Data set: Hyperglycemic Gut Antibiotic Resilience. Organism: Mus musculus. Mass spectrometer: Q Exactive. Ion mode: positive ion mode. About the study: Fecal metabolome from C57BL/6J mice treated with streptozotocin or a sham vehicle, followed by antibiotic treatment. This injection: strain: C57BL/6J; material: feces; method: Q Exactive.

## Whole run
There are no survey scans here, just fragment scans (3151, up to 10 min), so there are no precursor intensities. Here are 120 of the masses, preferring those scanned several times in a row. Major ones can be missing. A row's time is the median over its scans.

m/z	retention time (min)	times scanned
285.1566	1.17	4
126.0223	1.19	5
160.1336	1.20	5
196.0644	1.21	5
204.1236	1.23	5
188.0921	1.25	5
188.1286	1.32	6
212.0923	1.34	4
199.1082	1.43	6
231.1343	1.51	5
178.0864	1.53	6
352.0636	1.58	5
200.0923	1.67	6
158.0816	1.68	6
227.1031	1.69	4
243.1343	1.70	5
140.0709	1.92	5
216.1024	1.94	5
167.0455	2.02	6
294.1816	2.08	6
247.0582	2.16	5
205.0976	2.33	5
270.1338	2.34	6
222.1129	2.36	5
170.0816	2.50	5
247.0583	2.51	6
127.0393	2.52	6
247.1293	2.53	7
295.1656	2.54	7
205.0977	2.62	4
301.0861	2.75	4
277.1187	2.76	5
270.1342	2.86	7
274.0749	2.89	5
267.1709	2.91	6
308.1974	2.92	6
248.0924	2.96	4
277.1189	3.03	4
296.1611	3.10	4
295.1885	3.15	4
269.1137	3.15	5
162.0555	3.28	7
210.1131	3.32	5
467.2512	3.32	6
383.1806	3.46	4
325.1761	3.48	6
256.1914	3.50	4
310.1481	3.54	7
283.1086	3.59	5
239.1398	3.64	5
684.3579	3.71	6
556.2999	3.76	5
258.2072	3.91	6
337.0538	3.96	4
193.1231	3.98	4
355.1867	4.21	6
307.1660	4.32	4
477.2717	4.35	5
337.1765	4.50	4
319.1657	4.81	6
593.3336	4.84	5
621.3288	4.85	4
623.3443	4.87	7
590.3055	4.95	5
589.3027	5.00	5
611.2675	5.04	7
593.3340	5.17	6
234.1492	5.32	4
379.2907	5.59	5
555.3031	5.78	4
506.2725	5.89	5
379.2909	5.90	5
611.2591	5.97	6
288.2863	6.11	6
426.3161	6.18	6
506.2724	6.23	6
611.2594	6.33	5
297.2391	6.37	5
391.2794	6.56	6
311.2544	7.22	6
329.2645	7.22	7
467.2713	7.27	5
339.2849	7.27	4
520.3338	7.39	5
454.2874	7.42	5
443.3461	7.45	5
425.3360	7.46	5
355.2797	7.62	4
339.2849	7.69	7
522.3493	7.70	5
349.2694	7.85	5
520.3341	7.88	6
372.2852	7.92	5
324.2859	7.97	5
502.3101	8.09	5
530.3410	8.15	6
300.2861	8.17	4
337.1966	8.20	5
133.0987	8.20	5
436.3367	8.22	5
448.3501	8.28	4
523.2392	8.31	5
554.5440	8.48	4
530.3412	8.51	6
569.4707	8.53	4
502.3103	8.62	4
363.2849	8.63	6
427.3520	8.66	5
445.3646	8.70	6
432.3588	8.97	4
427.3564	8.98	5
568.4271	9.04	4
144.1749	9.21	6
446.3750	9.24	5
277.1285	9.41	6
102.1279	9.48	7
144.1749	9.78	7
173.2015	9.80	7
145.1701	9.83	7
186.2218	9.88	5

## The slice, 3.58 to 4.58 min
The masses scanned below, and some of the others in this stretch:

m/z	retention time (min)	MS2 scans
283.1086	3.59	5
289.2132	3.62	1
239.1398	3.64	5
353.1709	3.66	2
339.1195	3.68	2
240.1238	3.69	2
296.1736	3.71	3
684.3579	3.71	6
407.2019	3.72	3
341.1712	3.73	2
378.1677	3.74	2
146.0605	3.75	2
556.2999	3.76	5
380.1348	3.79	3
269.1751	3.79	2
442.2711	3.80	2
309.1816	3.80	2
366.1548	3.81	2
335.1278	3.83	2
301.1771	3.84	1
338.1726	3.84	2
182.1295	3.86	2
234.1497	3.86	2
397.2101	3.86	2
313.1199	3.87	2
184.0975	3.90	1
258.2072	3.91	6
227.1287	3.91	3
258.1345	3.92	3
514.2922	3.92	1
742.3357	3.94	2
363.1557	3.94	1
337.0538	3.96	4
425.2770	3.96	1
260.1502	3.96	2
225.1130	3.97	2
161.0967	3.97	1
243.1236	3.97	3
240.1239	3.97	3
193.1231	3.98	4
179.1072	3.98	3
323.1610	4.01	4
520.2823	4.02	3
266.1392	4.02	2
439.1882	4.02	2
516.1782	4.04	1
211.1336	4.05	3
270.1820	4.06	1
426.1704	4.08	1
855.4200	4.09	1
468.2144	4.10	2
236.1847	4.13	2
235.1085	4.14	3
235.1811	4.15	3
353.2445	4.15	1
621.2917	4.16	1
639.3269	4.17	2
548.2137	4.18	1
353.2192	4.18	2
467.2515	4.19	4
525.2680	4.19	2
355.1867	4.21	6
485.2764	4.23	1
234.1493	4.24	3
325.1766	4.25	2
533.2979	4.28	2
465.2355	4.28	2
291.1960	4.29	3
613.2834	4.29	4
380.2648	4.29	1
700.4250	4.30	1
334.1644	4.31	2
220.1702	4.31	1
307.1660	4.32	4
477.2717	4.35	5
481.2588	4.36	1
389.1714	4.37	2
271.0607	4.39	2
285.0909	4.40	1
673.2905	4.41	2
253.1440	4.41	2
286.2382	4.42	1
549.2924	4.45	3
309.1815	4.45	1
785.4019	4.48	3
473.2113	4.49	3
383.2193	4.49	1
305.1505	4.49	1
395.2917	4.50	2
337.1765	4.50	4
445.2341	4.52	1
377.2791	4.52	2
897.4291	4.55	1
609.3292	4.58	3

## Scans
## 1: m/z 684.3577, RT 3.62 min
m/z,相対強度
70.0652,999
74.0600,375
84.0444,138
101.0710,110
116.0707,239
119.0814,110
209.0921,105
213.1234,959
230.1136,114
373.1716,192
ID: Ion C30H50N7O11+, likely [M+H]+ of C30H49N7O11; structure open.
Candidates for C30H49N7O11 [M+H]+, with the chance of each: CC(=O)NC(C(=O)NC(C(=O)NC(CCC(N)=O)C(=O)NC(C(=O)N1CCCC1C(=O)N1CCCC1C(=O)O)C(C)C)C(C)O)C(C)O (in silico) 0.20 | other 0.80
Peaks: 70.0652 C4H8N+ | 74.0600 C3H8NO+ | 84.0444 C4H6NO+ | 101.0710 C4H9N2O+ | 116.0707 C5H10NO2+ | 119.0814 C4H11N2O2+ | 209.0921 C10H13N2O3+ | 213.1234 C10H17N2O3+

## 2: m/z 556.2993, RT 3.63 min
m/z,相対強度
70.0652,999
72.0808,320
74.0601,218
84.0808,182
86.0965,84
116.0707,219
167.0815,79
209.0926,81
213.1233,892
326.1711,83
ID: Ion C25H42N5O9+, likely [M+H]+ of C25H41N5O9; structure open. Class: Polypeptides.
Candidates for C25H41N5O9 [M+H]+, with the chance of each: CC(=O)NC(C(=O)NC(C(=O)NC(C(=O)N1CCCC1C(=O)N1CCCC1C(=O)O)C(C)C)C(C)O)C(C)O (in silico) 0.20 | other 0.80
Peaks: 70.0652 C4H8N+ | 72.0808 C4H10N+ | 74.0601 C3H8NO+ | 84.0808 C5H10N+ | 86.0965 C5H12N+ | 116.0707 C5H10NO2+ | 167.0815 C8H11N2O2+ | 209.0926 C10H13N2O3+ | 213.1233 C10H17N2O3+ | 326.1711 C15H24N3O5+

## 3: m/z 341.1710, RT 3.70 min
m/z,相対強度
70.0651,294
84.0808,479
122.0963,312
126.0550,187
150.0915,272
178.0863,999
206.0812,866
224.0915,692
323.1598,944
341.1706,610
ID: Ion C16H25N2O6+, likely [M+H]+ of C16H24N2O6; structure open.
Candidates for C16H24N2O6 [M+H]+, with the chance of each: Miridesap, O=C(O)C1CCCN1C(=O)CCCCC(=O)N1CCCC1C(=O)O 0.13 | other 0.87
Peaks: 70.0651 C4H8N+ | 84.0808 C5H10N+ | 122.0963 C8H12N+ | 126.0550 C6H8NO2+ | 150.0915 C9H12NO+ | 178.0863 C10H12NO2+ | 206.0812 C11H12NO3+ | 224.0915 C11H14NO4+ | 323.1598 C16H23N2O5+ (H2O lost) | 341.1706 C16H25N2O6+ (precursor)

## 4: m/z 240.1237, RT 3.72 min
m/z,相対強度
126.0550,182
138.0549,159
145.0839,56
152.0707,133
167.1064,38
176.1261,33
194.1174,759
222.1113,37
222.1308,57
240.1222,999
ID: Ion C12H18NO4+, likely [M+H]+ of C12H17NO4; structure open. Class: Carboxylic acids and derivatives.
Candidates for C12H17NO4 [M+H]+, with the chance of each: Cc1c(O)c(=O)ccn1C(CC(C)C)C(=O)O 0.14 | Cc1cc(O)cc(=O)n1C(CC(C)C)C(=O)O 0.10 | CCC(C)C(C(=O)O)n1ccc(=O)c(O)c1C 0.04 | other 0.72
Peaks: 126.0550 C6H8NO2+ | 138.0549 C7H8NO2+ | 152.0707 C8H10NO2+ (C4H8O2 lost) | 167.1064 C10H15O2+ (C2H3NO2 lost) | 194.1174 C11H16NO2+ (CH2O2 lost) | 222.1113 C12H16NO3+ (H2O lost) | 240.1222 C12H18NO4+ (precursor)

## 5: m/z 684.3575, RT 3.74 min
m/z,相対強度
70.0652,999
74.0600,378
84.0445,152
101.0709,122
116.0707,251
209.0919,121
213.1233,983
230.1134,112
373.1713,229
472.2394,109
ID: Ion C30H50N7O11+, likely [M+H]+ of C30H49N7O11; structure open.
Candidates for C30H49N7O11 [M+H]+, with the chance of each: CC(=O)NC(C(=O)NC(C(=O)NC(CCC(N)=O)C(=O)NC(C(=O)N1CCCC1C(=O)N1CCCC1C(=O)O)C(C)C)C(C)O)C(C)O (in silico) 0.20 | other 0.80
Peaks: 70.0652 C4H8N+ | 74.0600 C3H8NO+ | 84.0445 C4H6NO+ | 101.0709 C4H9N2O+ | 116.0707 C5H10NO2+ | 209.0919 C10H13N2O3+ | 213.1233 C10H17N2O3+

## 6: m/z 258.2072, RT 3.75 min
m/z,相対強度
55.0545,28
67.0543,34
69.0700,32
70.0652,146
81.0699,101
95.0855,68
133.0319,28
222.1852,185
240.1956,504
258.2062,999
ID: Ion C14H28NO3+, likely [M+H]+ of C14H27NO3; structure open.
Candidates for C14H27NO3 [M+H]+, with the chance of each: CC1NC(CCCCCCCC(=O)O)CCC1O 0.46 | other 0.54
Peaks: 55.0545 C4H7+ | 67.0543 C5H7+ | 69.0700 C5H9+ | 70.0652 C4H8N+ | 81.0699 C6H9+ | 95.0855 C7H11+ | 222.1852 C14H24NO+ (2 H2O lost) | 240.1956 C14H26NO2+ (H2O lost) | 258.2062 C14H28NO3+ (precursor)

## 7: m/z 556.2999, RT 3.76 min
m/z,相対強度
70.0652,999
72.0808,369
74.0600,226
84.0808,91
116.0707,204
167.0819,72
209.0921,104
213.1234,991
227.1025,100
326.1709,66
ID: Ion C25H42N5O9+, likely [M+H]+ of C25H41N5O9; structure open. Class: Polypeptides.
Candidates for C25H41N5O9 [M+H]+, with the chance of each: CC(=O)NC(C(=O)NC(C(=O)NC(C(=O)N1CCCC1C(=O)N1CCCC1C(=O)O)C(C)C)C(C)O)C(C)O (in silico) 0.20 | other 0.80
Peaks: 70.0652 C4H8N+ | 72.0808 C4H10N+ | 74.0600 C3H8NO+ | 84.0808 C5H10N+ | 116.0707 C5H10NO2+ | 167.0819 C8H11N2O2+ | 209.0921 C10H13N2O3+ | 213.1234 C10H17N2O3+ | 227.1025 C10H15N2O4+ | 326.1709 C15H24N3O5+

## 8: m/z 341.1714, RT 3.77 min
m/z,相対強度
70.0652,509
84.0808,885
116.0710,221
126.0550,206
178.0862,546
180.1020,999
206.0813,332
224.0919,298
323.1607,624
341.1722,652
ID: Ion C16H25N2O6+, likely [M+H]+ of C16H24N2O6; structure open.
Peaks: 70.0652 C4H8N+ | 84.0808 C5H10N+ | 116.0710 C5H10NO2+ | 126.0550 C6H8NO2+ | 178.0862 C10H12NO2+ | 180.1020 C10H14NO2+ | 206.0813 C11H12NO3+ | 224.0919 C11H14NO4+ | 323.1607 C16H23N2O5+ (H2O lost) | 341.1722 C16H25N2O6+ (precursor)

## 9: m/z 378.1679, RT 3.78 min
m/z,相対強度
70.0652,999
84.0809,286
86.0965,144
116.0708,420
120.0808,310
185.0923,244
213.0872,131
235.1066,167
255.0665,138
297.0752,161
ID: Ion C18H24N3O6+, likely [M+H]+ of C18H23N3O6; structure open.
Candidates for C18H23N3O6 [M+H]+, with the chance of each: Asp-Phe-Pro, NC(CC(=O)O)C(=O)NC(Cc1ccccc1)C(=O)N1CCCC1C(=O)O 0.19 | other 0.81
Peaks: 70.0652 C4H8N+ | 84.0809 C5H10N+ | 86.0965 C5H12N+ | 116.0708 C5H10NO2+ | 120.0808 C8H10N+ | 185.0923 C8H13N2O3+ | 213.0872 C9H13N2O4+ | 235.1066 C12H15N2O3+ | 255.0665 C15H11O4+

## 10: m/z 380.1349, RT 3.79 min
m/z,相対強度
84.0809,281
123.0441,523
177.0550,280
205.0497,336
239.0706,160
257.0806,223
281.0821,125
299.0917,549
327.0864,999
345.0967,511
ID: The ion is C18H22NO8+.
Peaks: 123.0441 C7H7O2+ | 177.0550 C10H9O3+ | 205.0497 C11H9O4+ | 239.0706 C15H11O3+ | 257.0806 C15H13O4+ | 281.0821 C17H13O4+ | 299.0917 C17H15O5+ | 327.0864 C18H15O6+ (2 H2O + NH3 lost) | 345.0967 C18H17O7+ (H2O + NH3 lost)

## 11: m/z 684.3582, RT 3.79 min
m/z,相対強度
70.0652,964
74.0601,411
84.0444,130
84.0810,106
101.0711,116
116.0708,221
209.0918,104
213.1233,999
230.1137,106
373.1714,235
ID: Ion C30H50N7O11+, likely [M+H]+ of C30H49N7O11; structure open.
Candidates for C30H49N7O11 [M+H]+, with the chance of each: CC(=O)NC(C(=O)NC(C(=O)NC(CCC(N)=O)C(=O)NC(C(=O)N1CCCC1C(=O)N1CCCC1C(=O)O)C(C)C)C(C)O)C(C)O (in silico) 0.20 | other 0.80
Peaks: 70.0652 C4H8N+ | 74.0601 C3H8NO+ | 84.0444 C4H6NO+ | 84.0810 C5H10N+ | 101.0711 C4H9N2O+ | 116.0708 C5H10NO2+ | 209.0918 C10H13N2O3+ | 213.1233 C10H17N2O3+

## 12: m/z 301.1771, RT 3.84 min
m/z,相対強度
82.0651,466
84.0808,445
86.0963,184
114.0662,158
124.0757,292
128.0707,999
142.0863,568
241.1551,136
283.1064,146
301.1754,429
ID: Ion C14H25N2O5+, likely [M+H]+ of C14H24N2O5; structure open.
Peaks: 82.0651 C5H8N+ | 84.0808 C5H10N+ | 86.0963 C5H12N+ | 124.0757 C7H10NO+ | 128.0707 C6H10NO2+ | 142.0863 C7H12NO2+ | 241.1551 C12H21N2O3+ (C2H4O2 lost) | 301.1754 C14H25N2O5+ (precursor)

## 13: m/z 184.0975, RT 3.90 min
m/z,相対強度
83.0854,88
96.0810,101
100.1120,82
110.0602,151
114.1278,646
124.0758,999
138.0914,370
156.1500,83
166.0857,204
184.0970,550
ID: The ion is C9H14NO3+.
Peaks: 83.0854 C6H11+ | 96.0810 C6H10N+ (C3H4O3 lost) | 100.1120 C6H14N+ (C3O3 lost) | 110.0602 C6H8NO+ (C3H6O2 lost) | 124.0758 C7H10NO+ (C2H4O2 lost) | 138.0914 C8H12NO+ (CH2O2 lost) | 166.0857 C9H12NO2+ (H2O lost) | 184.0970 C9H14NO3+ (precursor)

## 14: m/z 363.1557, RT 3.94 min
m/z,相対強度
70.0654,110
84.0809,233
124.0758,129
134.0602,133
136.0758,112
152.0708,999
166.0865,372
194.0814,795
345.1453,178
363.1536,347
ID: Ion C18H23N2O6+, likely [M+H]+ of C18H22N2O6; structure open.
Peaks: 70.0654 C4H8N+ | 84.0809 C5H10N+ | 124.0758 C7H10NO+ | 134.0602 C8H8NO+ | 136.0758 C8H10NO+ | 152.0708 C8H10NO2+ | 166.0865 C9H12NO2+ | 194.0814 C10H12NO3+ | 345.1453 C18H21N2O5+ (H2O lost) | 363.1536 C18H23N2O6+ (precursor)

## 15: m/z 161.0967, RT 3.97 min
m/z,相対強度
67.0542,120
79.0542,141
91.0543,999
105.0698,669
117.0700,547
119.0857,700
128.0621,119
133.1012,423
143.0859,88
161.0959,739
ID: The ion is C11H13O+.
Peaks: 67.0542 C5H7+ (C6H6O lost) | 79.0542 C6H7+ (C5H6O lost) | 91.0543 C7H7+ (C4H6O lost) | 105.0698 C8H9+ (C3H4O lost) | 117.0700 C9H9+ (C2H4O lost) | 119.0857 C9H11+ (C2H2O lost) | 128.0621 C10H8+• | 133.1012 C10H13+ (CO lost) | 143.0859 C11H11+ (H2O lost) | 161.0959 C11H13O+ (precursor)

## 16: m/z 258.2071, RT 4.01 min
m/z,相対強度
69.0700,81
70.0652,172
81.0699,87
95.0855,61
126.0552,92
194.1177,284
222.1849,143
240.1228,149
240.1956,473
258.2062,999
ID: Ion C14H28NO3+, likely [M+H]+ of C14H27NO3; structure open.
Candidates for C14H27NO3 [M+H]+, with the chance of each: CC1NC(CCCCCCCC(=O)O)CCC1O 0.19 | other 0.81
Peaks: 69.0700 C5H9+ | 70.0652 C4H8N+ | 81.0699 C6H9+ | 95.0855 C7H11+ | 126.0552 C6H8NO2+ | 222.1849 C14H24NO+ (2 H2O lost) | 240.1956 C14H26NO2+ (H2O lost) | 258.2062 C14H28NO3+ (precursor)

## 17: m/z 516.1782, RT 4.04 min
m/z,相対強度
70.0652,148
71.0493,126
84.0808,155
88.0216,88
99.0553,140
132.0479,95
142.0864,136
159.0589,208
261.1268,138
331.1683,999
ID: By mass alone: 99.0553 C4H7N2O+, 84.0808 C5H10N+, 70.0652 C4H8N+. No confident formula. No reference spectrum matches.

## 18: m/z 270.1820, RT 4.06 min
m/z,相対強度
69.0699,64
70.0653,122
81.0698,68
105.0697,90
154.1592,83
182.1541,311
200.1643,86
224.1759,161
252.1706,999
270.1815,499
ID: Level 4: C13H23N3O3 | [M+H]+.
Peaks: 69.0699 C5H9+ | 70.0653 C4H8N+ | 81.0698 C6H9+ | 105.0697 C8H9+ | 154.1592 C10H20N+ | 182.1541 C11H20NO+ (C2H4N2O2 lost) | 200.1643 C11H22NO2+ (C2H2N2O lost) | 224.1759 C12H22N3O+ (CH2O2 lost) | 252.1706 C13H22N3O2+ (H2O lost) | 270.1815 C13H24N3O3+ (precursor)

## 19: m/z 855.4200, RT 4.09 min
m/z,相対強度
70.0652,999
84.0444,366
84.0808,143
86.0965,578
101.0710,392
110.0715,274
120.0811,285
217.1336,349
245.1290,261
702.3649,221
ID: By mass alone: 120.0811 C8H10N+, 101.0710 C4H9N2O+, 86.0965 C5H12N+, 84.0808 C5H10N+, 84.0444 C4H6NO+, 70.0652 C4H8N+. No confident formula. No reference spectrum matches.

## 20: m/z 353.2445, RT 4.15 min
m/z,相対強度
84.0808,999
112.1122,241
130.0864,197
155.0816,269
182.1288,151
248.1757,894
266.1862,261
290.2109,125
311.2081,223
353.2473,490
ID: Level 4: C19H32N2O4 | [M+H]+.
Peaks: 84.0808 C5H10N+ | 112.1122 C7H14N+ | 130.0864 C6H12NO2+ | 155.0816 C7H11N2O2+ | 248.1757 C16H24O2+• | 266.1862 C16H26O3+• | 290.2109 C18H28NO2+ (CH5NO2 lost) | 311.2081 C17H29NO4+• | 353.2473 C19H33N2O4+ (precursor)

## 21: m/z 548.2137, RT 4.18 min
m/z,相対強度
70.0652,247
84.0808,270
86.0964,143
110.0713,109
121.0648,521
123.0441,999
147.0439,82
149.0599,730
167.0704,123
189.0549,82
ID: By mass alone: 86.0964 C5H12N+, 84.0808 C5H10N+, 70.0652 C4H8N+. Formula candidates: C27H34NO11+, score 0.28. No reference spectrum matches.

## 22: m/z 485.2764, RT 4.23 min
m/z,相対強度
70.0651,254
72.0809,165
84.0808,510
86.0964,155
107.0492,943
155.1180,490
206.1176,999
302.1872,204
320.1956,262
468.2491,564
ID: The ion is C26H37N4O5+.
Peaks: 70.0651 C4H8N+ | 72.0809 C4H10N+ | 84.0808 C5H10N+ | 86.0964 C5H12N+ | 107.0492 C7H7O+ | 155.1180 C8H15N2O+ | 206.1176 C12H16NO2+ | 302.1872 C17H24N3O2+ | 320.1956 C17H26N3O3+ | 468.2491 C26H34N3O5+ (NH3 lost)

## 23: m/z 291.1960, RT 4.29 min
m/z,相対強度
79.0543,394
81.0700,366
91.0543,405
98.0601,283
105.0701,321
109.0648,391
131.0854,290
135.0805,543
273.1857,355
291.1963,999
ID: Neutral losses: H2O to 273.1857. By mass alone: 131.0854 C10H11+, 105.0701 C8H9+, 91.0543 C7H7+, 81.0700 C6H9+, 79.0543 C6H7+. No confident formula. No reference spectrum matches.

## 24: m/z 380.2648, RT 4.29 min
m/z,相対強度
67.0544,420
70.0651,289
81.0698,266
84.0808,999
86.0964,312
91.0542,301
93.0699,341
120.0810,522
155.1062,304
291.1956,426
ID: The ion is C18H38NO7+.
Peaks: 67.0544 C5H7+ | 81.0698 C6H9+ | 91.0542 C7H7+ | 93.0699 C7H9+ | 155.1062 C9H15O2+ | 291.1956 C18H27O3+

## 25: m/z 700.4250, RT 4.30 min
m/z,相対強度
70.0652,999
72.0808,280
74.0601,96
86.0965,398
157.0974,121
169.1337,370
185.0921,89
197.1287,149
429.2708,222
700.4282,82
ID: Ion C32H58N7O10+, likely [M+H]+ of C32H57N7O10; structure open.
Peaks: 70.0652 C4H8N+ | 72.0808 C4H10N+ | 74.0601 C3H8NO+ | 86.0965 C5H12N+ | 157.0974 C7H13N2O2+ | 169.1337 C9H17N2O+ | 185.0921 C8H13N2O3+ | 197.1287 C10H17N2O2+ | 700.4282 C32H58N7O10+ (precursor)

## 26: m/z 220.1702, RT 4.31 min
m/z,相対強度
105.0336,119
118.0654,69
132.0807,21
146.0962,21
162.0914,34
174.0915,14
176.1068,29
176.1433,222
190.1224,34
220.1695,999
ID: Ion C14H22NO+, likely [M+H]+ of C14H21NO; structure open.
Candidates for C14H21NO [M+H]+, with the chance of each: 4-(4-butylphenyl)morpholine, CCCCc1ccc(N2CCOCC2)cc1 0.14 | 4-[4-(2-methylpropyl)phenyl]morpholine, CC(C)Cc1ccc(N2CCOCC2)cc1 0.05 | 4-[3-(2-methylpropyl)phenyl]morpholine, CC(C)Cc1cccc(N2CCOCC2)c1 0.04 | other 0.77
Peaks: 105.0336 C7H5O+ | 118.0654 C8H8N+ | 132.0807 C9H10N+ (C5H12O lost) | 146.0962 C10H12N+ (C4H10O lost) | 162.0914 C10H12NO+ (C4H10 lost) | 176.1068 C11H14NO+ (C3H8 lost) | 176.1433 C12H18N+ (C2H4O lost) | 190.1224 C12H16NO+ (C2H6 lost) | 220.1695 C14H22NO+ (precursor)

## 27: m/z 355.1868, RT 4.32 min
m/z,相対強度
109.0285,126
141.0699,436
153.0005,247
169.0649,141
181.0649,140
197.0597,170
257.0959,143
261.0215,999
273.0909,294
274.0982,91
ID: The ion is C17H27N2O6+. This scan alone may not settle the call. Much of the strong signal is not assigned to this ion.

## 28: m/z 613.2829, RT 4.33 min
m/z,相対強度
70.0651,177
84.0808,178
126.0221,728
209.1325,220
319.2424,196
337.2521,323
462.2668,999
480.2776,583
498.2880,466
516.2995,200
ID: [M+NH4]+ of C26H45NO10S2; a weak lead is 3-Sulfocholyltaurine, CC(CCC(=O)NCCS(=O)(=O)O)C1CCC2C3C(O)CC4CC(OS(=O)(=O)O)CCC4(C)C3CC(O)C12C or something close to it. Class: Steroids and steroid derivatives.
Candidates for C26H45NO10S2 [M+NH4]+, with the chance of each: 3-Sulfocholyltaurine, CC(CCC(=O)NCCS(=O)(=O)O)C1CCC2C3C(O)CC4CC(OS(=O)(=O)O)CCC4(C)C3CC(O)C12C 0.26 | CC(CCC(=O)NCCS(=O)(=O)O)C1CCC2C3C(OS(=O)(=O)O)CC4CC(O)CCC4(C)C3CC(O)C12C 0.16 | other 0.58
Peaks: 70.0651 C4H8N+ | 84.0808 C5H10N+ | 126.0221 C2H8NO3S+ | 462.2668 C22H40NO9+ | 480.2776 C22H42NO10+ | 516.2995 C26H46NO7S+ (H3NO3S lost)

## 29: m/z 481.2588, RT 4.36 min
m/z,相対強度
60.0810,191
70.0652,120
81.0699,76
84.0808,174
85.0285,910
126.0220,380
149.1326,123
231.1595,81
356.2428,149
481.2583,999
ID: Ion C21H41N2O8S+, likely [M+H]+ of C21H40N2O8S; structure open. Class: Fatty Acyls.
Candidates for C21H40N2O8S [M+H]+, with the chance of each: C[N+](C)(C)CC(CC(=O)[O-])OC(=O)CCCCCCCCCCC(=O)NCCS(=O)(=O)O (in silico) 0.22 | other 0.78
Peaks: 60.0810 C3H10N+ | 70.0652 C4H8N+ | 81.0699 C6H9+ | 84.0808 C5H10N+ | 85.0285 C4H5O2+ | 126.0220 C2H8NO3S+ | 149.1326 C11H17+ | 231.1595 C12H23O4+ | 356.2428 C19H34NO5+ | 481.2583 C21H41N2O8S+ (precursor)

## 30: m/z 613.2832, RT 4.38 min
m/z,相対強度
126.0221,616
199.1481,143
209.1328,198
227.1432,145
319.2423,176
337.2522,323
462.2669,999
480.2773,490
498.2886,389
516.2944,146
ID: [M+NH4]+ of C26H45NO10S2; a weak lead is 3-Sulfocholyltaurine, CC(CCC(=O)NCCS(=O)(=O)O)C1CCC2C3C(O)CC4CC(OS(=O)(=O)O)CCC4(C)C3CC(O)C12C or something close to it. Class: Steroids and steroid derivatives.
Candidates for C26H45NO10S2 [M+NH4]+, with the chance of each: 3-Sulfocholyltaurine, CC(CCC(=O)NCCS(=O)(=O)O)C1CCC2C3C(O)CC4CC(OS(=O)(=O)O)CCC4(C)C3CC(O)C12C 0.26 | CC(CCC(=O)NCCS(=O)(=O)O)C1CCC2C3C(OS(=O)(=O)O)CC4CC(O)CCC4(C)C3CC(O)C12C 0.16 | other 0.58
Peaks: 126.0221 C2H8NO3S+ | 199.1481 C15H19+ | 227.1432 C16H19O+ | 462.2669 C22H40NO9+ | 480.2773 C22H42NO10+ | 498.2886 C23H48NO6S2+

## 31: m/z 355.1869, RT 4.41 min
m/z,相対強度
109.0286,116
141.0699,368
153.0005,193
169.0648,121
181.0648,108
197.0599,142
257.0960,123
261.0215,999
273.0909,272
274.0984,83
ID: By mass alone: 141.0699 C11H9+. No confident formula. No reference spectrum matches.

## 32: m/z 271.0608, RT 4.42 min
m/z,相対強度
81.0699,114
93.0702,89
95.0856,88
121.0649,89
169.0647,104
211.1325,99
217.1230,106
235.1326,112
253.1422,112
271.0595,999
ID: No confident formula. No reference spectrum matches.

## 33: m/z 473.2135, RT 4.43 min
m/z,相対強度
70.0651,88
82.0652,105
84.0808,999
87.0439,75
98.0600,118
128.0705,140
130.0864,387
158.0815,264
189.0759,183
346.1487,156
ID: By mass alone: 87.0439 C4H7O2+, 84.0808 C5H10N+, 82.0652 C5H8N+, 70.0651 C4H8N+. Formula candidates: C21H33N2O10+, score 0.17. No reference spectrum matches.

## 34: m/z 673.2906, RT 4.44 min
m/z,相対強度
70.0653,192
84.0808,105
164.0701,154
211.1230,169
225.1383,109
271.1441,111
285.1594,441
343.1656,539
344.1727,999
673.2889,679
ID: By mass alone: 84.0808 C5H10N+, 70.0653 C4H8N+. No confident formula. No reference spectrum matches.

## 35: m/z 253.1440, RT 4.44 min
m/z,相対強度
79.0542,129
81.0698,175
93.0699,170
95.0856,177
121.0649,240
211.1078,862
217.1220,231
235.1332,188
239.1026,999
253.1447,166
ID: The ion is C14H21O4+. Much of the strong signal is not assigned to this ion.

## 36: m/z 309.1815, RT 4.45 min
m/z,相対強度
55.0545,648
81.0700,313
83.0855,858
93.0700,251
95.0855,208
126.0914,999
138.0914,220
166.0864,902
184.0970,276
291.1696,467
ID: Best ion formula, uncertain: C16H25N2O4+.
Peaks: 55.0545 C4H7+ | 81.0700 C6H9+ | 83.0855 C6H11+ | 93.0700 C7H9+ | 95.0855 C7H11+ | 126.0914 C7H12NO+ | 138.0914 C8H12NO+ | 166.0864 C9H12NO2+ | 184.0970 C9H14NO3+ | 291.1696 C16H23N2O3+ (H2O lost)

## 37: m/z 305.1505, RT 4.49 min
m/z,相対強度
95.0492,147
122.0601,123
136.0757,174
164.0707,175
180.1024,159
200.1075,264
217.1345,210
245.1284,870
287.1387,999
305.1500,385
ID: Best ion formula, uncertain: C16H21N2O4+.
Peaks: 95.0492 C6H7O+ | 122.0601 C7H8NO+ | 136.0757 C8H10NO+ | 164.0707 C9H10NO2+ | 180.1024 C10H14NO2+ | 200.1075 C13H14NO+ | 217.1345 C13H17N2O+ (C3H4O3 lost) | 245.1284 C14H17N2O2+ (C2H4O2 lost) | 287.1387 C16H19N2O3+ (H2O lost) | 305.1500 C16H21N2O4+ (precursor)

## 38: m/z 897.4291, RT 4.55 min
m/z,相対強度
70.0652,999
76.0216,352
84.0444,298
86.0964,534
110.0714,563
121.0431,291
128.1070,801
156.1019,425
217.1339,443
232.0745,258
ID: By mass alone: 86.0964 C5H12N+, 84.0444 C4H6NO+, 70.0652 C4H8N+. No confident formula. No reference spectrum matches.

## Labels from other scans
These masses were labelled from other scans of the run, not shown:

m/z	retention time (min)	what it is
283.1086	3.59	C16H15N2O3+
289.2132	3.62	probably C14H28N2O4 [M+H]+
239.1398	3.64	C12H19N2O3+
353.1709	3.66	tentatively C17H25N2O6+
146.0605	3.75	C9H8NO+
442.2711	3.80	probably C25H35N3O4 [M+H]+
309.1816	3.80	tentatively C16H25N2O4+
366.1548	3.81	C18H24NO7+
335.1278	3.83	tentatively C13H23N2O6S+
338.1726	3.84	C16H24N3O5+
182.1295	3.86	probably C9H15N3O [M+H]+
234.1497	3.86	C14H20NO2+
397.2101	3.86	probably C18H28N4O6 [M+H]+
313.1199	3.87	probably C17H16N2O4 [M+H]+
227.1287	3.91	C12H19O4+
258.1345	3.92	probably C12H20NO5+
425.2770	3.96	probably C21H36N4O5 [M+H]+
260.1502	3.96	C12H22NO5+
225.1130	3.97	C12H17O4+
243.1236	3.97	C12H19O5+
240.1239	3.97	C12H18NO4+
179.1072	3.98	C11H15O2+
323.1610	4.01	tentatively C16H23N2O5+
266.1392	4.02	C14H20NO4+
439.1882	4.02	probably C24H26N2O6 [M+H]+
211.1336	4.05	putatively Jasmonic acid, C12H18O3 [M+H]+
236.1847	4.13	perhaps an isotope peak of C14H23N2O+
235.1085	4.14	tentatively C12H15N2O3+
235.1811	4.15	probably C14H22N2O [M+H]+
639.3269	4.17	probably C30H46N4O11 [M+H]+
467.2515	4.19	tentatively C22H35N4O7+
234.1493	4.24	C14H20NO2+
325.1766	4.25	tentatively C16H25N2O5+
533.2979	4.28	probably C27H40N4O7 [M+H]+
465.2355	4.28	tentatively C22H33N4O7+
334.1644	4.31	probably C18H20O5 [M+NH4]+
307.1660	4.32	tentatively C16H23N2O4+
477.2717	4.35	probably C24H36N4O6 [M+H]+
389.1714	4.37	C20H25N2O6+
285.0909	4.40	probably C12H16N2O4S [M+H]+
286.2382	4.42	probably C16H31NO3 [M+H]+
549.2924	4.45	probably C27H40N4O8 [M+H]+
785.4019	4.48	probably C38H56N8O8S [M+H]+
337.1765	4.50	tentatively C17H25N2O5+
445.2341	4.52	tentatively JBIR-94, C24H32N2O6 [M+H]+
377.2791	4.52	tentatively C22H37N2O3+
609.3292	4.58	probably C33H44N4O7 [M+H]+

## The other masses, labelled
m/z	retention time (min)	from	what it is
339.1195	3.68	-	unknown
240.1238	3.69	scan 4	probably C12H17NO4 [M+H]+
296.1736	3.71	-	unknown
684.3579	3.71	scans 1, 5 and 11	probably C30H49N7O11 [M+H]+
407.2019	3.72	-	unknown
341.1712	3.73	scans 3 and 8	probably C16H24N2O6 [M+H]+
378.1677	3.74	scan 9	probably C18H23N3O6 [M+H]+
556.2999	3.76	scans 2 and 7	probably C25H41N5O9 [M+H]+
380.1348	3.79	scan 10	C18H22NO8+
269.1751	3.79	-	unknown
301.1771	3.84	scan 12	probably C14H24N2O5 [M+H]+
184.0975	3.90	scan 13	C9H14NO3+
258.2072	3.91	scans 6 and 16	probably C14H27NO3 [M+H]+
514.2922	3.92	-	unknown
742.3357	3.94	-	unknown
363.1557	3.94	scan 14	probably C18H22N2O6 [M+H]+
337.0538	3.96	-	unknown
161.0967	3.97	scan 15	C11H13O+
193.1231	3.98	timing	probably [M+H-H2O]+ of the molecule that gives 211.1336 (putatively Jasmonic acid)
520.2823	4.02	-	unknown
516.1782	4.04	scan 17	unknown
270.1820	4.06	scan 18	probably C13H23N3O3 [M+H]+
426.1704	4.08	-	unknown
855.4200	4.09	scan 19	unknown
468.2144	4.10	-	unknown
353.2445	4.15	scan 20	probably C19H32N2O4 [M+H]+
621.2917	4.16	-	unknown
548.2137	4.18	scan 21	unknown
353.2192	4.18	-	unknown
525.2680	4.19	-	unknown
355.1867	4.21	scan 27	probably C17H27N2O6+ (the spectrum may be mixed)
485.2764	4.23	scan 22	C26H37N4O5+
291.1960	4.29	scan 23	unknown
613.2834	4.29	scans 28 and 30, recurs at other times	tentatively 3-Sulfocholyltaurine or an isomer, C26H45NO10S2 [M+NH4]+ (perhaps background, or a peak's tail)
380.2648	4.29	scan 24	C18H38NO7+
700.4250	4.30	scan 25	probably C32H57N7O10 [M+H]+
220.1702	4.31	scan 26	probably C14H21NO [M+H]+
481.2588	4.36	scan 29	probably C21H40N2O8S [M+H]+
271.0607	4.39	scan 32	unknown
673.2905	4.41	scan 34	unknown
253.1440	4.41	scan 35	probably C14H21O4+ (the spectrum may be mixed)
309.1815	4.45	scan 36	tentatively C16H25N2O4+
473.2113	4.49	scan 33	unknown
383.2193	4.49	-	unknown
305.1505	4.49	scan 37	tentatively C16H21N2O4+
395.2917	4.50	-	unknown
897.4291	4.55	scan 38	unknown

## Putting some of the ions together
- At 4.05 min, 2 masses probably come from one molecule, putatively Jasmonic acid (C12H18O3): 211.1336 [M+H]+ and 193.1231 [M+H-H2O]+.